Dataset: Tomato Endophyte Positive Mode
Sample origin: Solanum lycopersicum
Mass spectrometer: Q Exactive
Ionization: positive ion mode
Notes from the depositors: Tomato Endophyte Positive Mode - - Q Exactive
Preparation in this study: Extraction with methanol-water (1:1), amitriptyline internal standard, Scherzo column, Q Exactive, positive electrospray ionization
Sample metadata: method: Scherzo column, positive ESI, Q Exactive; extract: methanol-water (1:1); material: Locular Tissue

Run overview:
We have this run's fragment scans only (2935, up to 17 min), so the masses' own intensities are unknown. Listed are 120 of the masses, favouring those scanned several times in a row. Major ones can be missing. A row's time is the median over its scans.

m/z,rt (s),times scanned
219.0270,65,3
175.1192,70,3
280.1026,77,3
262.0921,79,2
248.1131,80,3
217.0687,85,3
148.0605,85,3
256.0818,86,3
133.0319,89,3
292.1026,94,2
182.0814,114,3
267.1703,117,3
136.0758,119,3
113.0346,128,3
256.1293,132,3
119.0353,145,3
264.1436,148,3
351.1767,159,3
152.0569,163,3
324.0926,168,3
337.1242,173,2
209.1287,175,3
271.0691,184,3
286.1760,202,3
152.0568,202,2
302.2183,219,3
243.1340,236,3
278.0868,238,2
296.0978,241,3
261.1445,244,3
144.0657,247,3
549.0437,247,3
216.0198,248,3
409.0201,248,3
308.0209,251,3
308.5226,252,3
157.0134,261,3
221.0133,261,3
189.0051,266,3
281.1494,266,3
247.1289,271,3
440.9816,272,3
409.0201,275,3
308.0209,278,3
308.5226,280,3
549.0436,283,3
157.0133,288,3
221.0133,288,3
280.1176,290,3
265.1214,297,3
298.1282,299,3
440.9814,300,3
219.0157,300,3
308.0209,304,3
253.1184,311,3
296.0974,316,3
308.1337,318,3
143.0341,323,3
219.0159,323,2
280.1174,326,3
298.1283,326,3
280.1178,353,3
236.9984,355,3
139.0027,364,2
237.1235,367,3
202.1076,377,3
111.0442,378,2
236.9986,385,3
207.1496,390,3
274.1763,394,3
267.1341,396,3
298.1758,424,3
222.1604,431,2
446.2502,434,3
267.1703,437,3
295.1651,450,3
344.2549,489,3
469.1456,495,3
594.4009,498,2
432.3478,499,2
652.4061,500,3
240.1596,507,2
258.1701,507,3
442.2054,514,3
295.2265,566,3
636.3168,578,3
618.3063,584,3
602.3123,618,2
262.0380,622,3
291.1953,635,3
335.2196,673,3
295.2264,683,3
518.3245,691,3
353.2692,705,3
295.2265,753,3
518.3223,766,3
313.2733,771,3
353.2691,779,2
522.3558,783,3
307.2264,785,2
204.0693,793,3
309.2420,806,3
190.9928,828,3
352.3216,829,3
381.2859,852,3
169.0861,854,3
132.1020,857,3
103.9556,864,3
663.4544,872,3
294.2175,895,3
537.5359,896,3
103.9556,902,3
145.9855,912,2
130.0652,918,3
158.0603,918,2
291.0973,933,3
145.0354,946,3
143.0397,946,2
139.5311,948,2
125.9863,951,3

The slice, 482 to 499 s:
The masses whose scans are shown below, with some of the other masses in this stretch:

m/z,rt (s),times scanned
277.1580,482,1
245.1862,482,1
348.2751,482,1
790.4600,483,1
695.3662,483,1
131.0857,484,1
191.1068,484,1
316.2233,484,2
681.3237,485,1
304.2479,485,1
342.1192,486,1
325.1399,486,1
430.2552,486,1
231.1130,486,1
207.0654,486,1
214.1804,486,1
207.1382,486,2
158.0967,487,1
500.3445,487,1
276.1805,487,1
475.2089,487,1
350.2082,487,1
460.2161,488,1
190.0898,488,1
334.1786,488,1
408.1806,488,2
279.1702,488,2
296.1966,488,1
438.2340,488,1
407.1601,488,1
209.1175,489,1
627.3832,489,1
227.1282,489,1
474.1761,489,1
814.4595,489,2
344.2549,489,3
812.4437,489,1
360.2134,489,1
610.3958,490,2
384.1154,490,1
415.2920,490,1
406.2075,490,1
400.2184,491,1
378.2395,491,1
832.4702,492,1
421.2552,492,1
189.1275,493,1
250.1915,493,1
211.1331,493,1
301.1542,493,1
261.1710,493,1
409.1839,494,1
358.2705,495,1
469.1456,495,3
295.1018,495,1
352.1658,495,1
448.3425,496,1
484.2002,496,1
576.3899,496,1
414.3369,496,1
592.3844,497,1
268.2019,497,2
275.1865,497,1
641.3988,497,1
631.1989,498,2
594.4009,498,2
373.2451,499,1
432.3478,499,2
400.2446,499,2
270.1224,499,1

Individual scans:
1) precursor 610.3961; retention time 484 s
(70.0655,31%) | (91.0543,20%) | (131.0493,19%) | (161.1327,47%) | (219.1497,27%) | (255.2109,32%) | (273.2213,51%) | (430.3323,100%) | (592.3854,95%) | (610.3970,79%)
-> Tentative composition C33H56NO9+. Estimated probability 0.88.
Assigned peaks:
70.0655 = C4H8N+
91.0543 = C7H7+
131.0493 = C9H7O+
161.1327 = C12H17+
255.2109 = C19H27+
273.2213 = C19H29O+
430.3323 = C27H44NO3+
592.3854 = C33H54NO8+
610.3970 = C33H56NO9+ (precursor)

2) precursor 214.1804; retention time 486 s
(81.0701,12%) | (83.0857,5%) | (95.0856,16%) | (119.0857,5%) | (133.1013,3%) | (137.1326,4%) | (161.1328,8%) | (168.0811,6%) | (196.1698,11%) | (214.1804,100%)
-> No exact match. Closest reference: a known compound, CCCC(C)CC(CN)CC(=O)O ([M+H]+ 188.1645), shifted by +26.0157 (+C2H2). Ion C12H24NO2+, neutral C12H23NO2. Treat the relationship as a lead only.
Assigned peaks:
81.0701 = C6H9+
83.0857 = C6H11+
95.0856 = C7H11+
119.0857 = C9H11+
133.1013 = C10H13+
137.1326 = C10H17+
161.1328 = C12H17+
196.1698 = C12H22NO+
214.1804 = C12H24NO2+ (precursor)

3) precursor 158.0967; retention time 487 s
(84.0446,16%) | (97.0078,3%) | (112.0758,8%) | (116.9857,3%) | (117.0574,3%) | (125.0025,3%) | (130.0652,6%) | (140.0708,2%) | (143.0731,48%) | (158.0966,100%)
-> Tentative composition C11H12N+. May be an in-source fragment. Estimated probability 0.65.
Assigned peaks:
130.0652 = C9H8N+
143.0731 = C10H9N+•
158.0966 = C11H12N+ (precursor)

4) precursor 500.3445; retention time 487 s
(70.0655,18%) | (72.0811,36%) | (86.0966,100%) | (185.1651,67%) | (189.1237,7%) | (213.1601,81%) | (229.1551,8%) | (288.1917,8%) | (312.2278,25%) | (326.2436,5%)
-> C24H46N5O6+; most likely C24H45N5O6 as [M+H]+. No structure assigned. Estimated probability 0.96.
Assigned peaks:
70.0655 = C4H8N+
72.0811 = C4H10N+
86.0966 = C5H12N+
185.1651 = C10H21N2O+
189.1237 = C8H17N2O3+
213.1601 = C11H21N2O2+
229.1551 = C11H21N2O3+
288.1917 = C13H26N3O4+
312.2278 = C16H30N3O3+
326.2436 = C17H32N3O3+
Possible structures for C24H45N5O6 [M+H]+ (probability):
CC(C)CC(N)C(=O)NC(C(=O)NC(C(=O)NC(CC(C)C)C(=O)NCC(=O)O)C(C)C)C(C)C (in silico) 6%
CCC(C)C(NC(=O)C(N)C(C)C)C(=O)NC(C(=O)NC(C(=O)NCC(=O)O)C(C)CC)C(C)C 4%
other 90%

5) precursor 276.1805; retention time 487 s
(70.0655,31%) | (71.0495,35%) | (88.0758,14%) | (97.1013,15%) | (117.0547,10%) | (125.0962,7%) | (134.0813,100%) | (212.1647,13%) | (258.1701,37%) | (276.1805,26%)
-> Ion formula C13H26NO5+; adduct and structure open. Estimated probability 1.00.
Assigned peaks:
70.0655 = C4H8N+
71.0495 = C4H7O+
88.0758 = C4H10NO+
97.1013 = C7H13+
117.0547 = C5H9O3+
125.0962 = C8H13O+
134.0813 = C5H12NO3+
212.1647 = C12H22NO2+
258.1701 = C13H24NO4+
276.1805 = C13H26NO5+ (precursor)

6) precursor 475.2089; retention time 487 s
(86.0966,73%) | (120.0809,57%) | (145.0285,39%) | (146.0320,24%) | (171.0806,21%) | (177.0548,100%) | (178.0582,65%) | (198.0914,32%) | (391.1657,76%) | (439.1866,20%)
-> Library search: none. No formula scored well. Low-mass fragments fit 120.0809 C8H10N+, 86.0966 C5H12N+. Possible markers: 120.0809 (phenylalanine immonium), 86.0966 (leucine or isoleucine immonium).

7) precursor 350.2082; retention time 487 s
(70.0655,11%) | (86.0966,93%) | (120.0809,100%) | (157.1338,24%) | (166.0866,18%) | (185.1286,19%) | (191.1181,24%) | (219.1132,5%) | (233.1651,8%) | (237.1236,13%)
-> C18H28N3O4+; most likely C18H27N3O4 as [M+H]+. No structure assigned. Estimated probability 0.97.
Assigned peaks:
70.0655 = C4H8N+
86.0966 = C5H12N+
120.0809 = C8H10N+
157.1338 = C8H17N2O+
166.0866 = C9H12NO2+
185.1286 = C9H17N2O2+
191.1181 = C11H15N2O+
219.1132 = C12H15N2O2+
233.1651 = C14H21N2O+
237.1236 = C12H17N2O3+
Possible structures for C18H27N3O4 [M+H]+ (probability):
Ala-Phe-Leu, CC(C)CC(NC(=O)C(Cc1ccccc1)NC(=O)C(C)N)C(=O)O 16%
Ala-Phe-Ile, CCC(C)C(NC(=O)C(Cc1ccccc1)NC(=O)C(C)N)C(=O)O 12%
other 72%

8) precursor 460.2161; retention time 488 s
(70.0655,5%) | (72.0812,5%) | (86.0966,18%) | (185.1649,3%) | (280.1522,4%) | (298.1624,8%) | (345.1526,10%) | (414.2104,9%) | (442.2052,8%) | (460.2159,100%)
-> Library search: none. No formula scored well. Mass differences fit H2O to 442.2052, CH2O2 to 414.2104, C6H10O5 to 298.1624, C6H12O6 to 280.1522. Low-mass fragments fit 86.0966 C5H12N+, 72.0812 C4H10N+, 70.0655 C4H8N+. Possible markers: 86.0966 (leucine or isoleucine immonium), 70.0655 (proline immonium).

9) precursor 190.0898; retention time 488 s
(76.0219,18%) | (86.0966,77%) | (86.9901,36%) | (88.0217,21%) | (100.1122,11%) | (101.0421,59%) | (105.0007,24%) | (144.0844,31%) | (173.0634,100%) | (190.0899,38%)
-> Tentatively 2-(2-methylpropyl)-1,3-thiazolidine-4-carboxylic acid, CC(C)CC1NC(C(=O)O)CS1 (C8H15NO2S, [M+H]+). Estimated probability 0.68.
Assigned peaks:
76.0219 = C2H6NS+
86.0966 = C5H12N+
86.9901 = C3H3OS+
88.0217 = C3H6NS+
100.1122 = C6H14N+
101.0421 = C5H9S+
105.0007 = C3H5O2S+
144.0844 = C7H14NS+
173.0634 = C8H13O2S+
190.0899 = C8H16NO2S+ (precursor)
Possible structures for C8H15NO2S [M+H]+ (probability):
2-(2-methylpropyl)-1,3-thiazolidine-4-carboxylic acid, CC(C)CC1NC(C(=O)O)CS1 68%
2-butan-2-yl-1,3-thiazolidine-4-carboxylic acid, CCC(C)C1NC(C(=O)O)CS1 5%
other 27%

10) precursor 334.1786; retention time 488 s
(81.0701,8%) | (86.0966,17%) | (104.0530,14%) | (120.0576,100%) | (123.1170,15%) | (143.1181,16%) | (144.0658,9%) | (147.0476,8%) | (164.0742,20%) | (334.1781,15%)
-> C16H29ClNO4+; most likely C16H28ClNO4 as [M+H]+. No structure assigned. Estimated probability 0.78.
Assigned peaks:
81.0701 = C6H9+
86.0966 = C5H12N+
120.0576 = C5H11ClN+
123.1170 = C9H15+
144.0658 = C6H10NO3+
334.1781 = C16H29ClNO4+ (precursor)
Possible structures for C16H28ClNO4 [M+H]+ (probability):
CC1(C)CC(OC(=O)CCCC(=O)O)CC(C)(C)N1CCCl (in silico) 13%
other 87%

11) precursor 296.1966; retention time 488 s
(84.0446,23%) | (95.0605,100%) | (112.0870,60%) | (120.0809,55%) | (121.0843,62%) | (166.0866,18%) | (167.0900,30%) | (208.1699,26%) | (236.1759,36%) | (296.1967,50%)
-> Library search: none. Ranked ion formulas (unconfirmed): C15H26N3O3+ 0.89. Top candidate: [M+H]+ of C15H25N3O3. If C15H26N3O3+: assigned product ions: 236.1759 C13H22N3O+, 208.1699 C13H22NO+, 166.0866 C9H12NO2+, 120.0809 C8H10N+, 112.0870 C5H10N3+, 95.0605 C5H7N2+, 84.0446 C4H6NO+. Mass differences fit C2H4O2 to 236.1759.

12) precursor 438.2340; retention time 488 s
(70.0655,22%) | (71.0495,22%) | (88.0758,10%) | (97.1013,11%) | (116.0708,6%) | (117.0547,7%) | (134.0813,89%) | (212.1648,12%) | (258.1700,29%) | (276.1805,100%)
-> Tentative composition C19H36NO10+. Estimated probability 0.66.
Assigned peaks:
70.0655 = C4H8N+
71.0495 = C4H7O+
88.0758 = C4H10NO+
97.1013 = C7H13+
116.0708 = C5H10NO2+
117.0547 = C5H9O3+
134.0813 = C5H12NO3+
212.1648 = C12H22NO2+
258.1700 = C13H24NO4+
276.1805 = C13H26NO5+

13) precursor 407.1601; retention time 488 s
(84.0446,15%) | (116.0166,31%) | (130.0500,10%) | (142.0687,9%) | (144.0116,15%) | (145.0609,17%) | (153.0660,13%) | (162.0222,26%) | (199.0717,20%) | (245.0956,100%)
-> Tentative composition C15H27N4O7S+. Estimated probability 0.53.
Assigned peaks:
84.0446 = C4H6NO+
116.0166 = C4H6NOS+
130.0500 = C5H8NO3+
142.0687 = C7H12NS+
144.0116 = C5H6NO2S+
145.0609 = C5H9N2O3+
153.0660 = C7H9N2O2+
162.0222 = C5H8NO3S+
199.0717 = C8H11N2O4+
245.0956 = C10H17N2O3S+

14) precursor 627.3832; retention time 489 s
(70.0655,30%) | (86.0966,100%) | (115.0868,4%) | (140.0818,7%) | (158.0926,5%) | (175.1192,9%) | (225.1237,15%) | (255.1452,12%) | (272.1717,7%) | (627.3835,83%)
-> Tentative composition C28H51N8O8+. Estimated probability 0.81.
Assigned peaks:
70.0655 = C4H8N+
86.0966 = C5H12N+
115.0868 = C5H11N2O+
140.0818 = C6H10N3O+
158.0926 = C6H12N3O2+
175.1192 = C6H15N4O2+
225.1237 = C11H17N2O3+
255.1452 = C11H19N4O3+
272.1717 = C11H22N5O3+
627.3835 = C28H51N8O8+ (precursor)

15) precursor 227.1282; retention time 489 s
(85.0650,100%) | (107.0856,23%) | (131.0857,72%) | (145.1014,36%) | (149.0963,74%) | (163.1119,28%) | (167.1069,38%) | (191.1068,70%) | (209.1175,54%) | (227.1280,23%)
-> Ion formula C12H19O4+; adduct and structure open. Estimated probability 1.00.
Assigned peaks:
85.0650 = C5H9O+
107.0856 = C8H11+
131.0857 = C10H11+
145.1014 = C11H13+
149.0963 = C10H13O+
163.1119 = C11H15O+
167.1069 = C10H15O2+
191.1068 = C12H15O2+
209.1175 = C12H17O3+
227.1280 = C12H19O4+ (precursor)

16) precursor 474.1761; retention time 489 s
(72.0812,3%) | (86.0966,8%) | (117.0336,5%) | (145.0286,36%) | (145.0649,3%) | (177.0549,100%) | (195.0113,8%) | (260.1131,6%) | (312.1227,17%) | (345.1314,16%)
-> Ion formula C24H28NO9+; adduct and structure open. Estimated probability 0.90.
Assigned peaks:
86.0966 = C5H12N+
117.0336 = C8H5O+
145.0286 = C9H5O2+
177.0549 = C10H9O3+
260.1131 = C11H18NO6+
312.1227 = C18H18NO4+

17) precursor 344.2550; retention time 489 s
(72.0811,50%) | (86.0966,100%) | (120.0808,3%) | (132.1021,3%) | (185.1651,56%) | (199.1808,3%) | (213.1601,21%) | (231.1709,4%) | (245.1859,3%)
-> C17H34N3O4+; most likely C17H33N3O4 as [M+H]+. No structure assigned. Estimated probability 0.99.
Assigned peaks:
72.0811 = C4H10N+
86.0966 = C5H12N+
185.1651 = C10H21N2O+
213.1601 = C11H21N2O2+
231.1709 = C11H23N2O3+
Possible structures for C17H33N3O4 [M+H]+ (probability):
Val-Ile-Ile, CCC(C)C(NC(=O)C(NC(=O)C(N)C(C)C)C(C)CC)C(=O)O 6%
Val-Ile-Leu, CCC(C)C(NC(=O)C(N)C(C)C)C(=O)NC(CC(C)C)C(=O)O 4%
Val-Leu-Ile, CCC(C)C(NC(=O)C(CC(C)C)NC(=O)C(N)C(C)C)C(=O)O 3%
other 87%

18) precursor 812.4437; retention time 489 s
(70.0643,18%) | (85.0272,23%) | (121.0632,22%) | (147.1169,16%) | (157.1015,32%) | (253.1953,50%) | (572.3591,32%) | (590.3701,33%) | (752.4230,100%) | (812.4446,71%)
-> Tentative composition C41H66NO15+. Estimated probability 0.77.
Assigned peaks:
70.0643 = C4H8N+
147.1169 = C11H15+
157.1015 = C12H13+
253.1953 = C19H25+
572.3591 = C33H50NO7+
590.3701 = C33H52NO8+
752.4230 = C39H62NO13+
812.4446 = C41H66NO15+ (precursor)

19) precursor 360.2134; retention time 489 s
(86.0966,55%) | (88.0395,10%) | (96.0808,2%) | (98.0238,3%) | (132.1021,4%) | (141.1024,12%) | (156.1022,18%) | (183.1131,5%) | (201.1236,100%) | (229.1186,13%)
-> C16H30N3O6+; most likely C16H29N3O6 as [M+H]+. No structure assigned. Estimated probability 0.99.
Assigned peaks:
86.0966 = C5H12N+
88.0395 = C3H6NO2+
132.1021 = C6H14NO2+
141.1024 = C7H13N2O+
156.1022 = C8H14NO2+
183.1131 = C9H15N2O2+
201.1236 = C9H17N2O3+
229.1186 = C10H17N2O4+
Possible structures for C16H29N3O6 [M+H]+ (probability):
Asp-Ile-Ile, CCC(C)C(NC(=O)C(NC(=O)C(N)CC(=O)O)C(C)CC)C(=O)O 11%
Asp-Leu-Ile, CCC(C)C(NC(=O)C(CC(C)C)NC(=O)C(N)CC(=O)O)C(=O)O 8%
Asp-Leu-Leu, CC(C)CC(NC(=O)C(CC(C)C)NC(=O)C(N)CC(=O)O)C(=O)O 7%
Asp-Ile-Leu, CCC(C)C(NC(=O)C(N)CC(=O)O)C(=O)NC(CC(C)C)C(=O)O 7%
other 67%

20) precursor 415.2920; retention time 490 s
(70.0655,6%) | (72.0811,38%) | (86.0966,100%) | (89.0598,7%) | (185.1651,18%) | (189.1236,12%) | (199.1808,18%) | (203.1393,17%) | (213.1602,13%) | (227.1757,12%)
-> C20H39N4O5+; most likely C20H38N4O5 as [M+H]+. No structure assigned. Estimated probability 0.95.
Assigned peaks:
70.0655 = C4H8N+
72.0811 = C4H10N+
86.0966 = C5H12N+
185.1651 = C10H21N2O+
189.1236 = C8H17N2O3+
199.1808 = C11H23N2O+
203.1393 = C9H19N2O3+
213.1602 = C11H21N2O2+
227.1757 = C12H23N2O2+

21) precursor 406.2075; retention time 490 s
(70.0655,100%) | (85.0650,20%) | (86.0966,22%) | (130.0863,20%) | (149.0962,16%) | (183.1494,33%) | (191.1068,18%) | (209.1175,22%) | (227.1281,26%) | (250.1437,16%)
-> Ion formula C18H32NO9+; adduct and structure open. Estimated probability 0.97.
Assigned peaks:
85.0650 = C5H9O+
149.0962 = C10H13O+
191.1068 = C12H15O2+
209.1175 = C12H17O3+
227.1281 = C12H19O4+

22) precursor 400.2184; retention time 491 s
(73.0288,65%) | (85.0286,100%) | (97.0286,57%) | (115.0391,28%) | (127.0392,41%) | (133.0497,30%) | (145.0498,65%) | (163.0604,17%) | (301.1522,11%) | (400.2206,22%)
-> C16H34NO10+; most likely C16H30O10 as [M+NH4]+. No structure assigned. Estimated probability 0.98.
Assigned peaks:
73.0288 = C3H5O2+
85.0286 = C4H5O2+
97.0286 = C5H5O2+
115.0391 = C5H7O3+
127.0392 = C6H7O3+
133.0497 = C5H9O4+
145.0498 = C6H9O4+
163.0604 = C6H11O5+
301.1522 = C14H23NO6+•
400.2206 = C16H34NO10+ (precursor)
Possible structures for C16H30O10 [M+NH4]+ (probability):
CC(C)CCOC1OC(COC2OCC(O)C(O)C2O)C(O)C(O)C1O 10%
CCCCCOC1OC(COC2OCC(O)C(O)C2O)C(O)C(O)C1O (in silico) 8%
other 82%

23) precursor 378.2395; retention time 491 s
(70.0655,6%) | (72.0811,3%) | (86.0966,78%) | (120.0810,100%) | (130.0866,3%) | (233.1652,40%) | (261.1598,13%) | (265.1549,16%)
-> [M+H]+ of C20H31N3O4; a weak lead is Ile-Phe-Val, CCC(C)C(N)C(=O)NC(Cc1ccccc1)C(=O)NC(C(=O)O)C(C)C or something close to it. Estimated probability 0.56.
Assigned peaks:
70.0655 = C4H8N+
86.0966 = C5H12N+
120.0810 = C8H10N+
233.1652 = C14H21N2O+
261.1598 = C15H21N2O2+
265.1549 = C14H21N2O3+

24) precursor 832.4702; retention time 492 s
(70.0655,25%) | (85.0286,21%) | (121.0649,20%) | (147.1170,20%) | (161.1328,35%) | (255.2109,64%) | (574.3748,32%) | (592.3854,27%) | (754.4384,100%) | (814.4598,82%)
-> Tentative composition C41H70NO16+. Estimated probability 0.78.
Assigned peaks:
70.0655 = C4H8N+
85.0286 = C4H5O2+
121.0649 = C8H9O+
147.1170 = C11H15+
161.1328 = C12H17+
255.2109 = C19H27+
574.3748 = C33H52NO7+
592.3854 = C33H54NO8+
754.4384 = C39H64NO13+
814.4598 = C41H68NO15+

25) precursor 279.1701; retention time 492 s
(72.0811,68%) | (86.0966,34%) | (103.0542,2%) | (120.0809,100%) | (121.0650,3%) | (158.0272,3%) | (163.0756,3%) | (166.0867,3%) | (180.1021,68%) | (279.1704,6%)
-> [M+H]+ of C15H22N2O3; a weak lead is COC(=O)C(Cc1ccccc1)NC(=O)C(N)C(C)C or something close to it. Estimated probability 0.59.
Assigned peaks:
72.0811 = C4H10N+
86.0966 = C5H12N+
120.0809 = C8H10N+
180.1021 = C10H14NO2+
279.1704 = C15H23N2O3+ (precursor)

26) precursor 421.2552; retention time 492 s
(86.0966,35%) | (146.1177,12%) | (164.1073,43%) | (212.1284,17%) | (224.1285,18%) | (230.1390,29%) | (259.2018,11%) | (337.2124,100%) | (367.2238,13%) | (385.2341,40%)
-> Tentative composition C19H37N2O8+. Estimated probability 0.56.
Assigned peaks:
86.0966 = C5H12N+
146.1177 = C7H16NO2+
164.1073 = C10H14NO+
212.1284 = C11H18NO3+
224.1285 = C12H18NO3+
230.1390 = C11H20NO4+
259.2018 = C13H27N2O3+
337.2124 = C18H29N2O4+
367.2238 = C19H31N2O5+
385.2341 = C19H33N2O6+
Possible structures for C19H36N2O8 [M+H]+ (probability):
COC(=O)C(CC(C)C)NC(=O)C(CC(C)C)NCC(=O)C(O)C(O)C(O)CO (in silico) 15%
other 85%

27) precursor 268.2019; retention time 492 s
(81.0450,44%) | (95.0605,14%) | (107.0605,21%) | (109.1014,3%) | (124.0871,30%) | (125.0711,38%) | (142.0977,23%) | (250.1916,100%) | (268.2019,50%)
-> Tentatively CCCCCCCC(=O)NC(CO)Cc1cnc[nH]1 (C14H25N3O2, [M+H]+). Estimated probability 0.64. Likely class: Fatty Acyls.
Assigned peaks:
81.0450 = C4H5N2+
95.0605 = C5H7N2+
107.0605 = C6H7N2+
124.0871 = C6H10N3+
125.0711 = C6H9N2O+
142.0977 = C6H12N3O+
250.1916 = C14H24N3O+
268.2019 = C14H26N3O2+ (precursor)
Possible structures for C14H25N3O2 [M+H]+ (probability):
CCCCCCCC(=O)NC(CO)Cc1cnc[nH]1 64%
other 36%

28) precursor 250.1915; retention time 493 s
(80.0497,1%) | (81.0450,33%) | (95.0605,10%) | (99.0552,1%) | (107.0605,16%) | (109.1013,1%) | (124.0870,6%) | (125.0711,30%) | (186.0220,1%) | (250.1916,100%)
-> Appears at about the same time as scan 27, and the two masses fit one molecule, C14H25N3O2, as [M+H]+ there and [M+H-H2O]+ here. The ion is then C14H24N3O+.
Assigned peaks:
81.0450 = C4H5N2+
95.0605 = C5H7N2+
107.0605 = C6H7N2+
124.0870 = C6H10N3+
125.0711 = C6H9N2O+
250.1916 = C14H24N3O+ (precursor)

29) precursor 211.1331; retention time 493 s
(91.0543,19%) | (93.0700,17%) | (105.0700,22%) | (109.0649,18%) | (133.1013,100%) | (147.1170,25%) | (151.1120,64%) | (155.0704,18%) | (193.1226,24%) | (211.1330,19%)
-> Jasmonic acid, C12H18O3, [M+H]+, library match (level 2). SMILES CCC=CCC1C(=O)CCC1CC(=O)O No standard was run, so an isomer is possible.
Assigned peaks:
91.0543 = C7H7+
93.0700 = C7H9+
105.0700 = C8H9+
109.0649 = C7H9O+
133.1013 = C10H13+
147.1170 = C11H15+
151.1120 = C10H15O+ (piece *C1CCC(=O)C1CC=CCC)
155.0704 = C8H11O3+ (piece *CC1C(=O)CCC1CC(=O)O)
193.1226 = C12H17O2+
211.1330 = C12H19O3+ (precursor)

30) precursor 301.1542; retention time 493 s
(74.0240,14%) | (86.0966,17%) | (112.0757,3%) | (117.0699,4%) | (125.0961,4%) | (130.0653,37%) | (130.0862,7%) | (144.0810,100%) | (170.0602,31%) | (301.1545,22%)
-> Ion formula C17H21N2O3+; adduct and structure open. Estimated probability 0.99.
Assigned peaks:
74.0240 = C2H4NO2+
86.0966 = C5H12N+
125.0961 = C8H13O+
130.0653 = C9H8N+
130.0862 = C6H12NO2+
144.0810 = C10H10N+
170.0602 = C11H8NO+
301.1545 = C17H21N2O3+ (precursor)

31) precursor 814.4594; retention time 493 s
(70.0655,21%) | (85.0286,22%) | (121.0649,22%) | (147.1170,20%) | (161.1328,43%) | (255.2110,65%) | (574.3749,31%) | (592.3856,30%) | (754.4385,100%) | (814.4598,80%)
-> C41H68NO15+; most likely C41H67NO15 as [M+H]+. No structure assigned. Estimated probability 0.75.
Assigned peaks:
70.0655 = C4H8N+
85.0286 = C4H5O2+
121.0649 = C8H9O+
147.1170 = C11H15+
161.1328 = C12H17+
255.2110 = C19H27+
574.3749 = C33H52NO7+
592.3856 = C33H54NO8+
754.4385 = C39H64NO13+
814.4598 = C41H68NO15+ (precursor)

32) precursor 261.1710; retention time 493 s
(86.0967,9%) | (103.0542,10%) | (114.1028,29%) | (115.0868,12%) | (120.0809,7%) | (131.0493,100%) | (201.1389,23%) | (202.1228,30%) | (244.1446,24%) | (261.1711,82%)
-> C14H21N4O+; most likely C14H20N4O as [M+H]+. No structure assigned. Estimated probability 0.98.
Assigned peaks:
86.0967 = C5H12N+
103.0542 = C8H7+
114.1028 = C5H12N3+
115.0868 = C5H11N2O+
120.0809 = C8H10N+
131.0493 = C9H7O+
201.1389 = C13H17N2+
202.1228 = C13H16NO+
244.1446 = C14H18N3O+
261.1711 = C14H21N4O+ (precursor)
Possible structures for C14H20N4O [M+H]+ (probability):
N-[4-(diaminomethylideneamino)butyl]-3-phenylprop-2-enamide, N=C(N)NCCCCNC(=O)C=Cc1ccccc1 (in silico) 17%
other 83%

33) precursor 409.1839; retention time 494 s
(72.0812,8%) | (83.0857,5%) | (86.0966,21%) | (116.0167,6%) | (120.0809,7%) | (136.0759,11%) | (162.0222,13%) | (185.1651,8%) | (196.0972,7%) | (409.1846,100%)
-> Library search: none. No formula scored well. Low-mass fragments fit 136.0759 C8H10NO+, 120.0809 C8H10N+, 86.0966 C5H12N+, 83.0857 C6H11+, 72.0812 C4H10N+. Possible markers: 136.0759 (tyrosine immonium), 120.0809 (phenylalanine immonium), 86.0966 (leucine or isoleucine immonium).

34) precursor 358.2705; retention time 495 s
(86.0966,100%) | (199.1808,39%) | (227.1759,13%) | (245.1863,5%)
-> C18H36N3O4+; most likely C18H35N3O4 as [M+H]+. No structure assigned. Estimated probability 0.99.
Assigned peaks:
86.0966 = C5H12N+
199.1808 = C11H23N2O+
227.1759 = C12H23N2O2+
245.1863 = C12H25N2O3+
Possible structures for C18H35N3O4 [M+H]+ (probability):
Leu-leu-leu, CC(C)CC(N)C(=O)NC(CC(C)C)C(=O)NC(CC(C)C)C(=O)O 15%
Ile-Ile-Ile, CCC(C)C(N)C(=O)NC(C(=O)NC(C(=O)O)C(C)CC)C(C)CC 4%
other 81%

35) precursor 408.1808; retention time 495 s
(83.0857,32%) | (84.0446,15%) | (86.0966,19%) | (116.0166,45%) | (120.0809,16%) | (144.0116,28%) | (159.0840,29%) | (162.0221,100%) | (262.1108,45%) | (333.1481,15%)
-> C16H30N3O7S+; most likely C16H29N3O7S as [M+H]+. No structure assigned. Estimated probability 0.96.
Assigned peaks:
83.0857 = C6H11+
84.0446 = C4H6NO+
86.0966 = C5H12N+
116.0166 = C4H6NOS+
120.0809 = C8H10N+
144.0116 = C5H6NO2S+
159.0840 = C8H15OS+
162.0221 = C5H8NO3S+
262.1108 = C11H20NO4S+
333.1481 = C14H25N2O5S+

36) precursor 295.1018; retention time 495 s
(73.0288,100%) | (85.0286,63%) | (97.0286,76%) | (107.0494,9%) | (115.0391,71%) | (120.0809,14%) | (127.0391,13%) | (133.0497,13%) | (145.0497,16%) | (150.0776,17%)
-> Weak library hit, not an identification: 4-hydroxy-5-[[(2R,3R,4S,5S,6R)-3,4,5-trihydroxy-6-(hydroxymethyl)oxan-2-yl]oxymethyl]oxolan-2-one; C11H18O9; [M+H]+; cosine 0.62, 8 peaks. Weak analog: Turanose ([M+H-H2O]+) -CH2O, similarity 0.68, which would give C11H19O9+. Ranked ion formulas (unconfirmed): C11H19O9+ 0.37. Mass differences fit C6H10O5 to 133.0497, C6H12O6 to 115.0391. Low-mass fragments fit 150.0776 C6H8N5+, 145.0497 C6H9O4+, 133.0497 C5H9O4+, 127.0391 C6H7O3+, 115.0391 C5H7O3+, 107.0494 C7H7O+, 97.0286 C5H5O2+, 85.0286 C4H5O2+, 73.0288 C3H5O2+.

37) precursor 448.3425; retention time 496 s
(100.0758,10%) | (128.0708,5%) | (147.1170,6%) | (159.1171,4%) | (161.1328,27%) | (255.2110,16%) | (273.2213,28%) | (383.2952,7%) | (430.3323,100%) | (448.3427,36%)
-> Ion formula C27H46NO4+; adduct and structure open. Estimated probability 1.00.
Assigned peaks:
100.0758 = C5H10NO+
128.0708 = C6H10NO2+
147.1170 = C11H15+
159.1171 = C12H15+
161.1328 = C12H17+
255.2110 = C19H27+
273.2213 = C19H29O+
383.2952 = C26H39O2+
430.3323 = C27H44NO3+
448.3427 = C27H46NO4+ (precursor)

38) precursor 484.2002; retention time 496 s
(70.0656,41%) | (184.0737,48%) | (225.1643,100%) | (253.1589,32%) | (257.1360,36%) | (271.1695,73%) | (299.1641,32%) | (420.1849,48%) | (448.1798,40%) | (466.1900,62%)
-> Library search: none. Ranked ion formulas (unconfirmed): C23H34NO8S+ 0.64. If C23H34NO8S+: fragments: 466.1900 C23H32NO7S+, 448.1798 C23H30NO6S+, 420.1849 C22H30NO5S+, 299.1641 C19H23O3+, 271.1695 C18H23O2+, 257.1360 C17H21S+, 253.1589 C18H21O+, 225.1643 C17H21+, 70.0656 C4H8N+. Mass differences fit H2O to 466.1900, 2 H2O to 448.1798, CH2O2 + H2O to 420.1849.

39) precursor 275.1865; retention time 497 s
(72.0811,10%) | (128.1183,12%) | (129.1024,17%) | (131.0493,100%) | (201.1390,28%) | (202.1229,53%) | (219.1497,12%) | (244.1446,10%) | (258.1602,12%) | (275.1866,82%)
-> C15H23N4O+; most likely C15H22N4O as [M+H]+. No structure assigned. Estimated probability 0.92.
Assigned peaks:
72.0811 = C4H10N+
128.1183 = C6H14N3+
129.1024 = C6H13N2O+
131.0493 = C9H7O+
201.1390 = C13H17N2+
202.1229 = C13H16NO+
219.1497 = C13H19N2O+
244.1446 = C14H18N3O+
258.1602 = C15H20N3O+
275.1866 = C15H23N4O+ (precursor)
Possible structures for C15H22N4O [M+H]+ (probability):
CNC(=N)NCCCCNC(=O)C=Cc1ccccc1 (in silico) 19%
other 81%

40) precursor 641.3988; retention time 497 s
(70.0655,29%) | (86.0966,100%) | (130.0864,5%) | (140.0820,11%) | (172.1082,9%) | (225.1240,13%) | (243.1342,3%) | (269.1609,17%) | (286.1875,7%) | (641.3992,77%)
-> Tentative composition C29H53N8O8+. Estimated probability 0.66.
Assigned peaks:
70.0655 = C4H8N+
86.0966 = C5H12N+
130.0864 = C6H12NO2+
140.0820 = C6H10N3O+
172.1082 = C7H14N3O2+
225.1240 = C11H17N2O3+
269.1609 = C12H21N4O3+
286.1875 = C12H24N5O3+
641.3992 = C29H53N8O8+ (precursor)

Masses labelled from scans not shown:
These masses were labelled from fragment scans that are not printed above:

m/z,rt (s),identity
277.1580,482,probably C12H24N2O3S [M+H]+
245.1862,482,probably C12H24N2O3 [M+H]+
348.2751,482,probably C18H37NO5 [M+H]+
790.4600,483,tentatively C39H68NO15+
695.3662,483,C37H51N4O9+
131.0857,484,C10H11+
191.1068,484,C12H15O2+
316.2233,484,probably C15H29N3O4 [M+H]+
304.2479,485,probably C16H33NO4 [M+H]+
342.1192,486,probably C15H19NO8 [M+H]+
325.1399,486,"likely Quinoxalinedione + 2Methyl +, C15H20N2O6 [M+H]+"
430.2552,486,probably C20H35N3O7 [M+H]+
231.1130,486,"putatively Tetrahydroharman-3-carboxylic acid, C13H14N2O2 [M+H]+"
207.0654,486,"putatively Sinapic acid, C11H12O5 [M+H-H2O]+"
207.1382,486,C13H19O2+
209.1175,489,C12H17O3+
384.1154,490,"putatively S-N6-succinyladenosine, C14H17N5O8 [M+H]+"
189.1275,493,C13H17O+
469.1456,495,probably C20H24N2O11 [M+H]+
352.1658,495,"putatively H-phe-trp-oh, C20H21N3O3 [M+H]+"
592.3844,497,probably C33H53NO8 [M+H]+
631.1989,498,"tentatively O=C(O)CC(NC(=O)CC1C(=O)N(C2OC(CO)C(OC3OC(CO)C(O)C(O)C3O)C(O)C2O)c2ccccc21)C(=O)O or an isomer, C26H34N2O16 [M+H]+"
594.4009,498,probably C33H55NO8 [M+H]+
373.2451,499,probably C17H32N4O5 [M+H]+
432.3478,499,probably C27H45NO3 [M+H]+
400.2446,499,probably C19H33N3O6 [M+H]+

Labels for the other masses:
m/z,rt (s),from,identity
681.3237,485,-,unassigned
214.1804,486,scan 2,probably C12H23NO2 [M+H]+
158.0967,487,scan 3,tentatively C11H12N+
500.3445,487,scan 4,probably C24H45N5O6 [M+H]+
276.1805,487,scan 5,C13H26NO5+
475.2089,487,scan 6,unassigned
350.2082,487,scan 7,probably C18H27N3O4 [M+H]+
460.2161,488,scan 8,unassigned
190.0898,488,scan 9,"tentatively 2-(2-methylpropyl)-1,3-thiazolidine-4-carboxylic acid, C8H15NO2S [M+H]+"
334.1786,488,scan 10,probably C16H28ClNO4 [M+H]+
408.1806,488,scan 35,probably C16H29N3O7S [M+H]+
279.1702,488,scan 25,"tentatively COC(=O)C(Cc1ccccc1)NC(=O)C(N)C(C)C or an isomer, C15H22N2O3 [M+H]+"
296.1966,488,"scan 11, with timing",probably [M+NH4]+ of the molecule that gives 279.1702 (tentatively COC(=O)C(Cc1ccccc1)NC(=O)C(N)C(C)C or an isomer)
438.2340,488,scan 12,tentatively C19H36NO10+
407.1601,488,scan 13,tentatively C15H27N4O7S+
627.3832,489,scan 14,tentatively C28H51N8O8+
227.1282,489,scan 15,C12H19O4+
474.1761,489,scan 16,C24H28NO9+
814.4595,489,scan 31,probably C41H67NO15 [M+H]+
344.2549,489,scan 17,probably C17H33N3O4 [M+H]+
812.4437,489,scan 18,tentatively C41H66NO15+
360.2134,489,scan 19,probably C16H29N3O6 [M+H]+
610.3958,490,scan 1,tentatively C33H56NO9+
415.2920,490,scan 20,probably C20H38N4O5 [M+H]+
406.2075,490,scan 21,C18H32NO9+
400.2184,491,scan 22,probably C16H30O10 [M+NH4]+
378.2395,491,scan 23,"tentatively Ile-Phe-Val or an isomer, C20H31N3O4 [M+H]+"
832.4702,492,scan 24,tentatively C41H70NO16+
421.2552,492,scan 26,tentatively C19H37N2O8+
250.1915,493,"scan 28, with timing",probably [M+H-H2O]+ of the molecule that gives 268.2019 (tentatively CCCCCCCC(=O)NC(CO)Cc1cnc[nH]1)
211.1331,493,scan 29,"putatively Jasmonic acid, C12H18O3 [M+H]+"
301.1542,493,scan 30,C17H21N2O3+
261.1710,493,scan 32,probably C14H20N4O [M+H]+
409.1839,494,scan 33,unassigned
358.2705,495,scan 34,probably C18H35N3O4 [M+H]+
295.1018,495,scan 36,unassigned
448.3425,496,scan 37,C27H46NO4+
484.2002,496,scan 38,unassigned
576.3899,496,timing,probably [M+H-H2O]+ of the molecule that gives 594.4009 (C33H55NO8)
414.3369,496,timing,probably [M+H-H2O]+ of the molecule that gives 432.3478 (C27H45NO3)
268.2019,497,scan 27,"tentatively CCCCCCCC(=O)NC(CO)Cc1cnc[nH]1, C14H25N3O2 [M+H]+"
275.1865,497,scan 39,probably C15H22N4O [M+H]+
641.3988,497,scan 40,tentatively C29H53N8O8+
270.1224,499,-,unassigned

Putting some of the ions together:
- At 488 s, 2 masses probably come from one molecule, tentatively COC(=O)C(Cc1ccccc1)NC(=O)C(N)C(C)C or an isomer (C15H22N2O3): 279.1702 [M+H]+ and 296.1966 [M+NH4]+.
- At 497 s, 2 masses probably come from one molecule, tentatively CCCCCCCC(=O)NC(CO)Cc1cnc[nH]1 (C14H25N3O2): 268.2019 [M+H]+ and 250.1915 [M+H-H2O]+.
- At 498 s, 2 masses probably come from one molecule, C33H55NO8: 594.4009 [M+H]+ and 576.3899 [M+H-H2O]+.
- At 499 s, 2 masses probably come from one molecule, C27H45NO3: 432.3478 [M+H]+ and 414.3369 [M+H-H2O]+.